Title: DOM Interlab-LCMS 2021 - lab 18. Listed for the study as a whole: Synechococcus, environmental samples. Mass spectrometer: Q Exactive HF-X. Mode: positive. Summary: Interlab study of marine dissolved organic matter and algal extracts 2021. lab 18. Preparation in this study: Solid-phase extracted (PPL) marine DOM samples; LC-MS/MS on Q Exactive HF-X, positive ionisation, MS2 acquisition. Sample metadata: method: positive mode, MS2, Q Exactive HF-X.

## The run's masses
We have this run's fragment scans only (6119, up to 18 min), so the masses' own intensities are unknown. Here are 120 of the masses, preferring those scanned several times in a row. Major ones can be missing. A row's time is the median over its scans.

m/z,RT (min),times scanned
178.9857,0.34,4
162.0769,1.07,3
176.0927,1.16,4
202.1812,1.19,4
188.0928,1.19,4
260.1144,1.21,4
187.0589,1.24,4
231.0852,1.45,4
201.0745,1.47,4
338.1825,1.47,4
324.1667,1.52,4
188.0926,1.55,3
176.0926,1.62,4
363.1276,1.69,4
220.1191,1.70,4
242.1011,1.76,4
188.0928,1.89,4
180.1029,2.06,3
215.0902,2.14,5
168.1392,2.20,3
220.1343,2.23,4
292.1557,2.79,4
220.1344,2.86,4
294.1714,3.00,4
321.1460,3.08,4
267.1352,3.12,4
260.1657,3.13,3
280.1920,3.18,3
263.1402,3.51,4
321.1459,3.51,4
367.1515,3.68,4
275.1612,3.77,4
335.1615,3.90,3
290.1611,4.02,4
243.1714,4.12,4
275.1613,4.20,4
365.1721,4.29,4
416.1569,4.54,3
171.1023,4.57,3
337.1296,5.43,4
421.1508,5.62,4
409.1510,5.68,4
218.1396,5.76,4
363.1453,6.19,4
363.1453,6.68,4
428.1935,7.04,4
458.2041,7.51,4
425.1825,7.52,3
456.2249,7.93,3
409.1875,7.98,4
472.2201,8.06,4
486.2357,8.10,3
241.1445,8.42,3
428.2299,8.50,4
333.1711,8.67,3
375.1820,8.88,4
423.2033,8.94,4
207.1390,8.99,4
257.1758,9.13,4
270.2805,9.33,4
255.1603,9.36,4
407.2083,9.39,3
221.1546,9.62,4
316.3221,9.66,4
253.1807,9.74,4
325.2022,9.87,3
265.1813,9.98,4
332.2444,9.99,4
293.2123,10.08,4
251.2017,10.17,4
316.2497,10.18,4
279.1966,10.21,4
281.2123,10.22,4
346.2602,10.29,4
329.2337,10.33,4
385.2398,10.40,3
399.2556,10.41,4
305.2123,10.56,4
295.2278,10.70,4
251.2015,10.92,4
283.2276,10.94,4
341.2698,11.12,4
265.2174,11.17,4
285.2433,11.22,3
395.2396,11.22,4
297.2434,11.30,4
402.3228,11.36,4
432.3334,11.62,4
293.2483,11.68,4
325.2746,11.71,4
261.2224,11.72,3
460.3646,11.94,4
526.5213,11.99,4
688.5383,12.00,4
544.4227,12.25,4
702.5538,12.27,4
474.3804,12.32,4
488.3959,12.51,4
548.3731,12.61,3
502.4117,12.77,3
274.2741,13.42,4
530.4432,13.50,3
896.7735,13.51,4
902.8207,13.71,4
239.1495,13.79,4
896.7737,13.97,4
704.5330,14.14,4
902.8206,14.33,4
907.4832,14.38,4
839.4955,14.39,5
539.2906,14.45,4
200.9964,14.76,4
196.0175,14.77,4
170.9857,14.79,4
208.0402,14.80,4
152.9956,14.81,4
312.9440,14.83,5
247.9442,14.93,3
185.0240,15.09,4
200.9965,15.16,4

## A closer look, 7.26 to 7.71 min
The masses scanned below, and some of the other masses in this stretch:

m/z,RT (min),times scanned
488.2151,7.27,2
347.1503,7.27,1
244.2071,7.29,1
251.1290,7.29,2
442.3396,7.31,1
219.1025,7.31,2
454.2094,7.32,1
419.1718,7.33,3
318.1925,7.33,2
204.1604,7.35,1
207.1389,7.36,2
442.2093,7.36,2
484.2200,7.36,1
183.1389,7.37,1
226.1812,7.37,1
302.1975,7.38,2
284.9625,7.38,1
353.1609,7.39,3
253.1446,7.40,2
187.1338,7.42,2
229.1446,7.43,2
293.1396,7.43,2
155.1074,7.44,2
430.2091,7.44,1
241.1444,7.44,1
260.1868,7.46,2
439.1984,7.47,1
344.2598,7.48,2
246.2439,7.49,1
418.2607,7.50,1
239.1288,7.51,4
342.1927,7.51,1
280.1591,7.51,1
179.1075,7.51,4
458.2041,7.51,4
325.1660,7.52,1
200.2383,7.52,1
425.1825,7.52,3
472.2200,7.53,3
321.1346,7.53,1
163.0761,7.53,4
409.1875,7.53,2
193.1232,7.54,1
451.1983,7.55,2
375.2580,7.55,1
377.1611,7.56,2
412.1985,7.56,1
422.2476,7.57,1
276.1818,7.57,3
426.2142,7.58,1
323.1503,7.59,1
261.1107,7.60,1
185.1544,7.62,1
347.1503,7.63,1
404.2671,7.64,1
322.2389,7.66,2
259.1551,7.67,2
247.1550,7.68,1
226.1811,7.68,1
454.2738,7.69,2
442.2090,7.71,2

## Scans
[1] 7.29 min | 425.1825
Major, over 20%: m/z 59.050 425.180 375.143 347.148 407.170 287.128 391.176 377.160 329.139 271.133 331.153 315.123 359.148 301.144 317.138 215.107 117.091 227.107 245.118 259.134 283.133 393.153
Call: C21H29O9+; most likely C21H28O9 as [M+H]+. No structure assigned.
Fragment ions:
- 59.050: C3H7O+
- 117.091: C6H13O2+
- 215.107: C14H15O2+
- 227.107: C15H15O2+
- 245.118: C15H17O3+
- 259.134: C16H19O3+
- 271.133: C17H19O3+
- 283.133: C18H19O3+
- 287.128: C17H19O4+
- 301.144: C18H21O4+
- 315.123: C18H19O5+
- 317.138: C18H21O5+
- 329.139: C19H21O5+
- 331.153: C19H23O5+ (loss of C2H6O4)
- 347.148: C19H23O6+ (loss of C2H6O3)
- 359.148: C20H23O6+
- 375.143: C20H23O7+
- 377.160: C20H25O7+ (loss of CH4O2)
- 407.170: C21H27O8+ (loss of H2O)
- 425.180: precursor

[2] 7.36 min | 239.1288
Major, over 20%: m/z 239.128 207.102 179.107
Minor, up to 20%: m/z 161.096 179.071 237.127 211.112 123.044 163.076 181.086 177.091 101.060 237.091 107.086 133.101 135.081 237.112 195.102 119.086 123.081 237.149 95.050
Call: C13H19O4+; most likely C13H18O4 as [M+H]+. No structure assigned.
Fragment ions:
- 95.050: C6H7O+
- 101.060: C5H9O2+
- 107.086: C8H11+
- 119.086: C9H11+
- 123.044: C7H7O2+
- 123.081: C8H11O+
- 133.101: C10H13+
- 135.081: C9H11O+
- 161.096: C11H13O+ (loss of C2H6O3)
- 163.076: C10H11O2+ (loss of C3H8O2)
- 177.091: C11H13O2+ (loss of C2H6O2)
- 179.071: C10H11O3+ (loss of C3H8O)
- 179.107: C11H15O2+ (loss of C2H4O2)
- 181.086: C10H13O3+ (loss of C3H6O)
- 195.102: C11H15O3+ (loss of C2H4O)
- 207.102: C12H15O3+ (loss of CH4O)
- 239.128: precursor

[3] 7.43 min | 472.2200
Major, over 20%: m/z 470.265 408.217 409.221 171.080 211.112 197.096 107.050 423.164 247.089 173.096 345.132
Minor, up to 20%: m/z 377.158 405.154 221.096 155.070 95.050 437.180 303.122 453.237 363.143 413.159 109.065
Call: Ion formula probably C22H34NO10+. A better scan would help confirm this.
Fragment ions:
- 95.050: C6H7O+
- 107.050: C7H7O+
- 109.065: C7H9O+
- 155.070: C8H11O3+
- 171.080: C12H11O+
- 173.096: C12H13O+
- 197.096: C14H13O+
- 211.112: C15H15O+
- 221.096: C16H13O+
- 345.132: C19H21O6+
- 363.143: C19H23O7+
- 377.158: C20H25O7+
- 405.154: C21H25O8+
- 423.164: C21H27O9+
- 437.180: C22H29O9+ (loss of H2O + NH3)

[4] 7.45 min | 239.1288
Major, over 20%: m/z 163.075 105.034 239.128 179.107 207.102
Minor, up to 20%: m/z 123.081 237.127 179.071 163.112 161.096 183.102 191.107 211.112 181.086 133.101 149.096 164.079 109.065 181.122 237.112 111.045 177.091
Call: Ion formula C13H19O4+; adduct and structure open. Likely class: Benzene and substituted derivatives.
Fragment ions:
- 105.034: C7H5O+
- 109.065: C7H9O+
- 111.045: C6H7O2+
- 123.081: C8H11O+
- 133.101: C10H13+
- 149.096: C10H13O+ (loss of C3H6O3)
- 161.096: C11H13O+ (loss of C2H6O3)
- 163.075: C10H11O2+ (loss of C3H8O2)
- 163.112: C11H15O+ (loss of C2H4O3)
- 177.091: C11H13O2+ (loss of C2H6O2)
- 179.071: C10H11O3+ (loss of C3H8O)
- 179.107: C11H15O2+ (loss of C2H4O2)
- 181.086: C10H13O3+ (loss of C3H6O)
- 181.122: C11H17O2+ (loss of C2H2O2)
- 183.102: C10H15O3+ (loss of C3H4O)
- 191.107: C12H15O2+ (loss of CH4O2)
- 207.102: C12H15O3+ (loss of CH4O)
- 239.128: precursor

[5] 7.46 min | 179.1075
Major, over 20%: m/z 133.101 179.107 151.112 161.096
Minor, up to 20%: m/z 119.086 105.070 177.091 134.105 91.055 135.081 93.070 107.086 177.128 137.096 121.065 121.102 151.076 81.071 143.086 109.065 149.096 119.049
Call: Ion formula C11H15O2+; adduct and structure open.
Fragment ions:
- 81.071: C6H9+ (loss of C5H6O2)
- 91.055: C7H7+ (loss of C4H8O2)
- 93.070: C7H9+ (loss of C4H6O2)
- 105.070: C8H9+ (loss of C3H6O2)
- 107.086: C8H11+ (loss of C3H4O2)
- 109.065: C7H9O+ (loss of C4H6O)
- 119.049: C8H7O+ (loss of C3H8O)
- 119.086: C9H11+ (loss of C2H4O2)
- 121.065: C8H9O+ (loss of C3H6O)
- 121.102: C9H13+ (loss of C2H2O2)
- 133.101: C10H13+ (loss of CH2O2)
- 135.081: C9H11O+ (loss of C2H4O)
- 137.096: C9H13O+ (loss of C2H2O)
- 143.086: C11H11+ (loss of 2 H2O)
- 149.096: C10H13O+ (loss of CH2O)
- 151.076: C9H11O2+ (loss of C2H4)
- 151.112: C10H15O+ (loss of CO)
- 161.096: C11H13O+ (loss of H2O)
- 179.107: precursor

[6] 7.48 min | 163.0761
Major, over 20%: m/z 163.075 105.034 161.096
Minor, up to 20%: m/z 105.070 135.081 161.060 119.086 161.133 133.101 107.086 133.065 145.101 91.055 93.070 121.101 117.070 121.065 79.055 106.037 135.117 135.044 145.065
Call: Ion formula C10H11O2+; adduct and structure open.
Fragment ions:
- 79.055: C6H7+ (loss of C4H4O2)
- 91.055: C7H7+ (loss of C3H4O2)
- 93.070: C7H9+ (loss of C3H2O2)
- 105.034: C7H5O+ (loss of C3H6O)
- 105.070: C8H9+ (loss of C2H2O2)
- 107.086: C8H11+ (loss of C2O2)
- 117.070: C9H9+ (loss of CH2O2)
- 119.086: C9H11+ (loss of CO2)
- 121.065: C8H9O+ (loss of C2H2O)
- 133.065: C9H9O+ (loss of CH2O)
- 135.044: C8H7O2+ (loss of C2H4)
- 135.081: C9H11O+ (loss of CO)
- 145.065: C10H9O+ (loss of H2O)
- 163.075: precursor
Candidates for C10H10O2 [M+H]+, with the chance of each:
- Allyl benzoate, C=CCOC(=O)c1ccccc1 (0.19)
- Benzoylacetone, CC(=O)CC(=O)c1ccccc1 (0.10)
- cyclopropyl benzoate, O=C(OC1CC1)c1ccccc1 (0.06)
- not listed (0.65)

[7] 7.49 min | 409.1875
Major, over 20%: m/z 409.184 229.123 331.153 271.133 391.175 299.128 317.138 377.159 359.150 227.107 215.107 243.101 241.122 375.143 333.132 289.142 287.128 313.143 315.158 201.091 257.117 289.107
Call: Ion formula probably C21H29O8+.
Fragment ions:
- 201.091: C13H13O2+
- 215.107: C14H15O2+
- 227.107: C15H15O2+
- 229.123: C15H17O2+
- 241.122: C16H17O2+
- 243.101: C15H15O3+
- 257.117: C16H17O3+
- 271.133: C17H19O3+
- 287.128: C17H19O4+
- 289.107: C16H17O5+
- 299.128: C18H19O4+
- 313.143: C19H21O4+
- 315.158: C19H23O4+ (loss of C2H6O4)
- 317.138: C18H21O5+ (loss of C3H8O3)
- 331.153: C19H23O5+ (loss of C2H6O3)
- 359.150: C20H23O6+
- 375.143: C20H23O7+
- 377.159: C20H25O7+ (loss of CH4O)
- 391.175: C21H27O7+ (loss of H2O)
- 409.184: precursor

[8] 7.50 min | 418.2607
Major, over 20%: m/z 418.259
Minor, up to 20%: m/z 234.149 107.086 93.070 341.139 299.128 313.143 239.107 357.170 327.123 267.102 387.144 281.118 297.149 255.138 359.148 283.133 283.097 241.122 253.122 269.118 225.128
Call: Ion formula probably C24H36NO5+.

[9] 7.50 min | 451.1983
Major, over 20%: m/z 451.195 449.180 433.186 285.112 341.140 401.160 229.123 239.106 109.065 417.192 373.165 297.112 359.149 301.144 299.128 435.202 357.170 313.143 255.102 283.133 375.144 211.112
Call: Ion formula probably C23H31O9+.
Fragment ions:
- 109.065: C7H9O+
- 211.112: C15H15O+
- 229.123: C15H17O2+
- 255.102: C16H15O3+
- 283.133: C18H19O3+
- 285.112: C17H17O4+
- 299.128: C18H19O4+
- 301.144: C18H21O4+
- 313.143: C19H21O4+
- 341.140: C20H21O5+
- 357.170: C21H25O5+ (loss of C2H6O4)
- 359.149: C20H23O6+ (loss of C3H8O3)
- 373.165: C21H25O6+ (loss of C2H6O3)
- 375.144: C20H23O7+ (loss of C3H8O2)
- 401.160: C22H25O7+
- 433.186: C23H29O8+ (loss of H2O)
- 451.195: precursor

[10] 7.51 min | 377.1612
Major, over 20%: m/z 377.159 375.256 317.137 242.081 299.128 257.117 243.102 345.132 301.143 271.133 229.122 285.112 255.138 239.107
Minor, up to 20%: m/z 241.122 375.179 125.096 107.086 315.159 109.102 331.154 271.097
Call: C20H25O7+; most likely C20H24O7 as [M+H]+. No structure assigned.
Fragment ions:
- 107.086: C8H11+
- 109.102: C8H13+
- 125.096: C8H13O+
- 229.122: C15H17O2+
- 239.107: C16H15O2+
- 241.122: C16H17O2+
- 243.102: C15H15O3+
- 255.138: C17H19O2+
- 257.117: C16H17O3+
- 271.097: C16H15O4+
- 271.133: C17H19O3+
- 285.112: C17H17O4+ (loss of C3H8O3)
- 299.128: C18H19O4+ (loss of C2H6O3)
- 301.143: C18H21O4+ (loss of C2H4O3)
- 315.159: C19H23O4+ (loss of CH2O3)
- 317.137: C18H21O5+ (loss of C2H4O2)
- 331.154: C19H23O5+ (loss of CH2O2)
- 345.132: C19H21O6+ (loss of CH4O)
- 377.159: precursor

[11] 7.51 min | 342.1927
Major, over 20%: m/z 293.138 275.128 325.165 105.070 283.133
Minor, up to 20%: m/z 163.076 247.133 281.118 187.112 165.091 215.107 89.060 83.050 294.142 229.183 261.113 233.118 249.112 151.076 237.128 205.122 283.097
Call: Ion formula probably C17H28NO6+.
Fragment ions:
- 83.050: C5H7O+
- 89.060: C4H9O2+
- 105.070: C8H9+
- 151.076: C9H11O2+
- 163.076: C10H11O2+
- 165.091: C10H13O2+
- 187.112: C13H15O+
- 205.122: C13H17O2+
- 215.107: C14H15O2+
- 229.183: C16H23N+•
- 233.118: C14H17O3+
- 247.133: C15H19O3+
- 249.112: C14H17O4+
- 261.113: C15H17O4+
- 275.128: C16H19O4+
- 293.138: C16H21O5+
- 325.165: C17H25O6+ (loss of NH3)

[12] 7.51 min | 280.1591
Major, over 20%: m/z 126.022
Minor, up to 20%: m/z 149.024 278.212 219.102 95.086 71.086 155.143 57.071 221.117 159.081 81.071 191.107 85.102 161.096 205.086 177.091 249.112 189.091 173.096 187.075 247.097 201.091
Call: Fragments with one fitting formula: 95.086 C7H11+, 85.102 C6H13+, 81.071 C6H9+, 71.086 C5H11+, 57.071 C4H9+. Tentative formulas, best first: C12H26NO4S+ 0.16. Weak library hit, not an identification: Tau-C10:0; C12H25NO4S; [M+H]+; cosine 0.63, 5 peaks.

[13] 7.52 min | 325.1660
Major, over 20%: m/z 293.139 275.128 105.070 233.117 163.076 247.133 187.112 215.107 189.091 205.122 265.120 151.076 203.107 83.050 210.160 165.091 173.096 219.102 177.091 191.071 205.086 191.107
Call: Ion formula C17H25O6+; adduct and structure open.
Fragment ions:
- 83.050: C5H7O+
- 105.070: C8H9+
- 151.076: C9H11O2+
- 163.076: C10H11O2+
- 165.091: C10H13O2+
- 173.096: C12H13O+
- 177.091: C11H13O2+
- 187.112: C13H15O+
- 189.091: C12H13O2+
- 191.071: C11H11O3+
- 191.107: C12H15O2+
- 203.107: C13H15O2+
- 205.086: C12H13O3+
- 205.122: C13H17O2+
- 215.107: C14H15O2+
- 219.102: C13H15O3+
- 233.117: C14H17O3+ (loss of C3H8O3)
- 247.133: C15H19O3+ (loss of C2H6O3)
- 275.128: C16H19O4+
- 293.139: C16H21O5+ (loss of CH4O)

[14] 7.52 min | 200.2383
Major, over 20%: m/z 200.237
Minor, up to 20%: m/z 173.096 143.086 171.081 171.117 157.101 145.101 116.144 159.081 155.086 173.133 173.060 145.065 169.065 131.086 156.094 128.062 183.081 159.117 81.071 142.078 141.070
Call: Ion formula probably C13H30N+.

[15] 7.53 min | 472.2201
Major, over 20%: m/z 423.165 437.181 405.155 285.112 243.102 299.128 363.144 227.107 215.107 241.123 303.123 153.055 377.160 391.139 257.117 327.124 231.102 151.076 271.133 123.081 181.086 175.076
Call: Ion formula probably C22H34NO10+. This spectrum alone may not be enough to confirm it.
Fragment ions:
- 123.081: C8H11O+
- 151.076: C9H11O2+
- 153.055: C8H9O3+
- 175.076: C11H11O2+
- 181.086: C10H13O3+
- 215.107: C14H15O2+
- 227.107: C15H15O2+
- 231.102: C14H15O3+
- 241.123: C16H17O2+
- 243.102: C15H15O3+
- 257.117: C16H17O3+
- 327.124: C19H19O5+
- 363.144: C19H23O7+
- 377.160: C20H25O7+
- 391.139: C20H23O8+
- 405.155: C21H25O8+
- 423.165: C21H27O9+
- 437.181: C22H29O9+ (loss of H2O + NH3)

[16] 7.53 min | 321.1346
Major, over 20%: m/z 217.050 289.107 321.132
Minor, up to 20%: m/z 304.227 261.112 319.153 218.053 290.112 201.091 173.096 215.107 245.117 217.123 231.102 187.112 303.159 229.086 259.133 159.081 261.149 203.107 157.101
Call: Ion formula C17H21O6+; adduct and structure open.
Fragment ions:
- 157.101: C12H13+
- 159.081: C11H11O+
- 173.096: C12H13O+
- 187.112: C13H15O+
- 201.091: C13H13O2+
- 203.107: C13H15O2+
- 215.107: C14H15O2+
- 217.050: C12H9O4+
- 217.123: C14H17O2+
- 229.086: C14H13O3+ (loss of C3H8O3)
- 231.102: C14H15O3+ (loss of C3H6O3)
- 245.117: C15H17O3+ (loss of C2H4O3)
- 259.133: C16H19O3+ (loss of CH2O3)
- 261.112: C15H17O4+ (loss of C2H4O2)
- 289.107: C16H17O5+ (loss of CH4O)
- 321.132: precursor

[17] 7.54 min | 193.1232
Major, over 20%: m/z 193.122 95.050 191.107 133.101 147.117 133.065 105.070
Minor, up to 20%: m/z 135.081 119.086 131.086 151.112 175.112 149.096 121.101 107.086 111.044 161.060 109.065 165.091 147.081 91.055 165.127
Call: Ion formula C12H17O2+; adduct and structure open.
Fragment ions:
- 91.055: C7H7+
- 95.050: C6H7O+ (loss of C6H10O)
- 105.070: C8H9+ (loss of C4H8O2)
- 107.086: C8H11+ (loss of C4H6O2)
- 109.065: C7H9O+ (loss of C5H8O)
- 111.044: C6H7O2+ (loss of C6H10)
- 119.086: C9H11+ (loss of C3H6O2)
- 121.101: C9H13+ (loss of C3H4O2)
- 131.086: C10H11+ (loss of C2H6O2)
- 133.065: C9H9O+ (loss of C3H8O)
- 133.101: C10H13+ (loss of C2H4O2)
- 135.081: C9H11O+ (loss of C3H6O)
- 147.081: C10H11O+ (loss of C2H6O)
- 147.117: C11H15+ (loss of CH2O2)
- 149.096: C10H13O+ (loss of C2H4O)
- 151.112: C10H15O+ (loss of C2H2O)
- 165.091: C10H13O2+ (loss of C2H4)
- 165.127: C11H17O+ (loss of CO)
- 175.112: C12H15O+ (loss of H2O)
- 193.122: precursor

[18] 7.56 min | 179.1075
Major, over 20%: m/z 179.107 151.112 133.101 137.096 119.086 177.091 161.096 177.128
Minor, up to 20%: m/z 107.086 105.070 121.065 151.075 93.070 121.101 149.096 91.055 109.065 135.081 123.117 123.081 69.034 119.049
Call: Ion formula C11H15O2+; adduct and structure open.
Fragment ions:
- 69.034: C4H5O+
- 91.055: C7H7+ (loss of C4H8O2)
- 93.070: C7H9+ (loss of C4H6O2)
- 105.070: C8H9+ (loss of C3H6O2)
- 107.086: C8H11+ (loss of C3H4O2)
- 109.065: C7H9O+ (loss of C4H6O)
- 119.049: C8H7O+ (loss of C3H8O)
- 119.086: C9H11+ (loss of C2H4O2)
- 121.065: C8H9O+ (loss of C3H6O)
- 121.101: C9H13+ (loss of C2H2O2)
- 123.081: C8H11O+ (loss of C3H4O)
- 123.117: C9H15+ (loss of C2O2)
- 133.101: C10H13+ (loss of CH2O2)
- 135.081: C9H11O+ (loss of C2H4O)
- 137.096: C9H13O+ (loss of C2H2O)
- 149.096: C10H13O+ (loss of CH2O)
- 151.075: C9H11O2+ (loss of C2H4)
- 151.112: C10H15O+ (loss of CO)
- 161.096: C11H13O+ (loss of H2O)
- 179.107: precursor

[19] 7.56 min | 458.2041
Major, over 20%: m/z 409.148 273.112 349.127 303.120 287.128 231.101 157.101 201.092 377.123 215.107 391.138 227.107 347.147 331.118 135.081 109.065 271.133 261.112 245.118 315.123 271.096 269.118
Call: Ion formula probably C21H32NO10+.
Fragment ions:
- 109.065: C7H9O+
- 135.081: C9H11O+
- 157.101: C12H13+
- 201.092: C13H13O2+
- 215.107: C14H15O2+
- 227.107: C15H15O2+
- 231.101: C14H15O3+
- 245.118: C15H17O3+
- 261.112: C15H17O4+
- 315.123: C18H19O5+
- 331.118: C18H19O6+
- 377.123: C19H21O8+
- 391.138: C20H23O8+
- 409.148: C20H25O9+

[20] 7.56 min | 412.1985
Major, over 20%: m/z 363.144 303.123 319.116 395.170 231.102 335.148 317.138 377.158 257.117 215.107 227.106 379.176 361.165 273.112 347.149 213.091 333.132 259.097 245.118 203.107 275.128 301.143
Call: Ion formula probably C20H30NO8+.
Fragment ions:
- 203.107: C13H15O2+
- 213.091: C14H13O2+
- 215.107: C14H15O2+
- 231.102: C14H15O3+
- 245.118: C15H17O3+
- 275.128: C16H19O4+
- 301.143: C18H21O4+
- 303.123: C17H19O5+
- 317.138: C18H21O5+
- 347.149: C19H23O6+
- 363.144: C19H23O7+
- 377.158: C20H25O7+ (loss of H2O + NH3)
- 395.170: C20H27O8+ (loss of NH3)

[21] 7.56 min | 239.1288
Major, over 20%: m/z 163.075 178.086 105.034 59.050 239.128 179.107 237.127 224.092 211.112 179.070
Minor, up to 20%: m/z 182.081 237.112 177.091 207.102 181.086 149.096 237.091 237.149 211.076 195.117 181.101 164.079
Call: Ion formula probably C13H19O4+.
Fragment ions:
- 59.050: C3H7O+
- 105.034: C7H5O+
- 149.096: C10H13O+ (loss of C3H6O3)
- 163.075: C10H11O2+ (loss of C3H8O2)
- 177.091: C11H13O2+ (loss of C2H6O2)
- 179.070: C10H11O3+ (loss of C3H8O)
- 179.107: C11H15O2+ (loss of C2H4O2)
- 181.086: C10H13O3+ (loss of C3H6O)
- 207.102: C12H15O3+ (loss of CH4O)
- 239.128: precursor

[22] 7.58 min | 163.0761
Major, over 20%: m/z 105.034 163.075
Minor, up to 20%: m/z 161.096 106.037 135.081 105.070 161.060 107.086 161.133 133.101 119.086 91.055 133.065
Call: Ion formula C10H11O2+; adduct and structure open.
Fragment ions:
- 105.034: C7H5O+ (loss of C3H6O)
- 135.081: C9H11O+ (loss of CO)
- 163.075: precursor

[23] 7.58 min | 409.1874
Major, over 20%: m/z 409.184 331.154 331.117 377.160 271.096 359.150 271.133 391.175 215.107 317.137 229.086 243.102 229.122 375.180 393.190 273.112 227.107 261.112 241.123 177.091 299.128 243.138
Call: Ion formula probably C21H29O8+.
Fragment ions:
- 177.091: C11H13O2+
- 215.107: C14H15O2+
- 227.107: C15H15O2+
- 229.086: C14H13O3+
- 229.122: C15H17O2+
- 241.123: C16H17O2+
- 243.102: C15H15O3+
- 243.138: C16H19O2+
- 261.112: C15H17O4+
- 271.133: C17H19O3+
- 273.112: C16H17O4+
- 299.128: C18H19O4+
- 331.117: C18H19O6+
- 331.154: C19H23O5+ (loss of C2H6O3)
- 359.150: C20H23O6+
- 377.160: C20H25O7+ (loss of CH4O)
- 391.175: C21H27O7+ (loss of H2O)
- 409.184: precursor

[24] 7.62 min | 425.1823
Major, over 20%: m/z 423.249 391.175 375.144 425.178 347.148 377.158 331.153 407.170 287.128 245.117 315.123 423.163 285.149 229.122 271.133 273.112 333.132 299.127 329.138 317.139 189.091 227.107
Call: C21H29O9+; most likely C21H28O9 as [M+H]+. No structure assigned.
Fragment ions:
- 189.091: C12H13O2+
- 227.107: C15H15O2+
- 229.122: C15H17O2+
- 245.117: C15H17O3+
- 271.133: C17H19O3+
- 273.112: C16H17O4+
- 285.149: C18H21O3+
- 287.128: C17H19O4+
- 299.127: C18H19O4+
- 315.123: C18H19O5+
- 317.139: C18H21O5+
- 329.138: C19H21O5+
- 331.153: C19H23O5+ (loss of C2H6O4)
- 347.148: C19H23O6+ (loss of C2H6O3)
- 375.144: C20H23O7+
- 377.158: C20H25O7+ (loss of CH4O2)
- 407.170: C21H27O8+ (loss of H2O)
- 425.178: precursor

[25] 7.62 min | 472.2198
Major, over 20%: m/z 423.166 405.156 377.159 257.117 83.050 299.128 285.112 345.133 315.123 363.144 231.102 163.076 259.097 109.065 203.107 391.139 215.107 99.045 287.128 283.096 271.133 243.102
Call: Ion formula probably C22H34NO10+. This spectrum alone may not be enough to confirm it.
Fragment ions:
- 83.050: C5H7O+
- 99.045: C5H7O2+
- 109.065: C7H9O+
- 163.076: C10H11O2+
- 203.107: C13H15O2+
- 215.107: C14H15O2+
- 231.102: C14H15O3+
- 243.102: C15H15O3+
- 257.117: C16H17O3+
- 259.097: C15H15O4+
- 345.133: C19H21O6+
- 363.144: C19H23O7+
- 377.159: C20H25O7+
- 391.139: C20H23O8+
- 405.156: C21H25O8+
- 423.166: C21H27O9+

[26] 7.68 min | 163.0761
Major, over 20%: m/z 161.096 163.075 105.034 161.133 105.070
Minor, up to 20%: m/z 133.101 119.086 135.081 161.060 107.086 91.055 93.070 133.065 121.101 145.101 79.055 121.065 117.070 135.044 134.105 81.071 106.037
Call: C10H11O2+; most likely C10H10O2 as [M+H]+. No structure assigned.

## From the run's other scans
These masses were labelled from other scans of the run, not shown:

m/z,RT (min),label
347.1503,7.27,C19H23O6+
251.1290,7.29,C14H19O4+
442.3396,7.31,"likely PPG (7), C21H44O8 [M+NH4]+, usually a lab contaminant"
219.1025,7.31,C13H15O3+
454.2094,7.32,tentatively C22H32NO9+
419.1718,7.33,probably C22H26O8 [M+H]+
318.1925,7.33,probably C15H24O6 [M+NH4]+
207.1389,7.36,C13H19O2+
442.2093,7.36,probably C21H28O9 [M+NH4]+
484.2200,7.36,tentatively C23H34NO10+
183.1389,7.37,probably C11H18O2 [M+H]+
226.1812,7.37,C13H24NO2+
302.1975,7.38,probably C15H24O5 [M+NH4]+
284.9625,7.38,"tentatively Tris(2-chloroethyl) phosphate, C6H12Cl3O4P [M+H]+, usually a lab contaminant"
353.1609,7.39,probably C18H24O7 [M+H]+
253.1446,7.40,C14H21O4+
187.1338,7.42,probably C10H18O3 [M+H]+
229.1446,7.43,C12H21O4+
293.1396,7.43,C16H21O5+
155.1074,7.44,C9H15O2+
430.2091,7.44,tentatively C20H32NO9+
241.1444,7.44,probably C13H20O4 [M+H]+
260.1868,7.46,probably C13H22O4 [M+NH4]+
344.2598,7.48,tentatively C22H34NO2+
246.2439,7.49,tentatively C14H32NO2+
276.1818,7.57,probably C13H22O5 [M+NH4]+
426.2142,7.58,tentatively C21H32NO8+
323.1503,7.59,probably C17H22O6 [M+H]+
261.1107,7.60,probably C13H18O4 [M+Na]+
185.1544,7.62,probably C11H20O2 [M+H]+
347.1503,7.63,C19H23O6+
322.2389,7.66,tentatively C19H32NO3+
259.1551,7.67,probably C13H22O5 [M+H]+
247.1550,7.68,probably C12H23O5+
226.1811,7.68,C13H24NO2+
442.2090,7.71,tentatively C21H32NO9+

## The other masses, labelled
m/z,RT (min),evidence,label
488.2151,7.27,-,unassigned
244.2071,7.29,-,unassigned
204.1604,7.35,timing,probably [M+NH4]+ of the molecule that gives 187.1338 (C10H18O3)
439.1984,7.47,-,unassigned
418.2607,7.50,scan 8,tentatively C24H36NO5+
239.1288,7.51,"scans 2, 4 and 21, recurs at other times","probably C13H18O4 [M+H]+ (perhaps background, or a peak's tail)"
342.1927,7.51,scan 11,tentatively C17H28NO6+
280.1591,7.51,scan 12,unassigned
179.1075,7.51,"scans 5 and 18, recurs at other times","C11H15O2+ (perhaps background, or a peak's tail)"
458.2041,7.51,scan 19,tentatively C21H32NO10+
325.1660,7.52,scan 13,C17H25O6+
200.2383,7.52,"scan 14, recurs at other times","tentatively C13H30N+ (perhaps background, or a peak's tail)"
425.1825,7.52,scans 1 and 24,probably C21H28O9 [M+H]+
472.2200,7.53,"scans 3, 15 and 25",tentatively C22H34NO10+
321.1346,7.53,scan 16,C17H21O6+
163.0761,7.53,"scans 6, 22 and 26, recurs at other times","probably C10H10O2 [M+H]+ (perhaps background, or a peak's tail)"
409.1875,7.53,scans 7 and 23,tentatively C21H29O8+
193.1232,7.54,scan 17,C12H17O2+
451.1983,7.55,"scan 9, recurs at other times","tentatively C23H31O9+ (perhaps background, or a peak's tail)"
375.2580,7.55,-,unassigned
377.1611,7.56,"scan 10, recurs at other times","probably C20H24O7 [M+H]+ (perhaps background, or a peak's tail)"
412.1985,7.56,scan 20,tentatively C20H30NO8+
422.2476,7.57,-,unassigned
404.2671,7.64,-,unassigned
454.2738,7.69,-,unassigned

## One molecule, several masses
- At 7.42 min, 2 masses probably come from one molecule, C10H18O3: 187.1338 [M+H]+ and 204.1604 [M+NH4]+.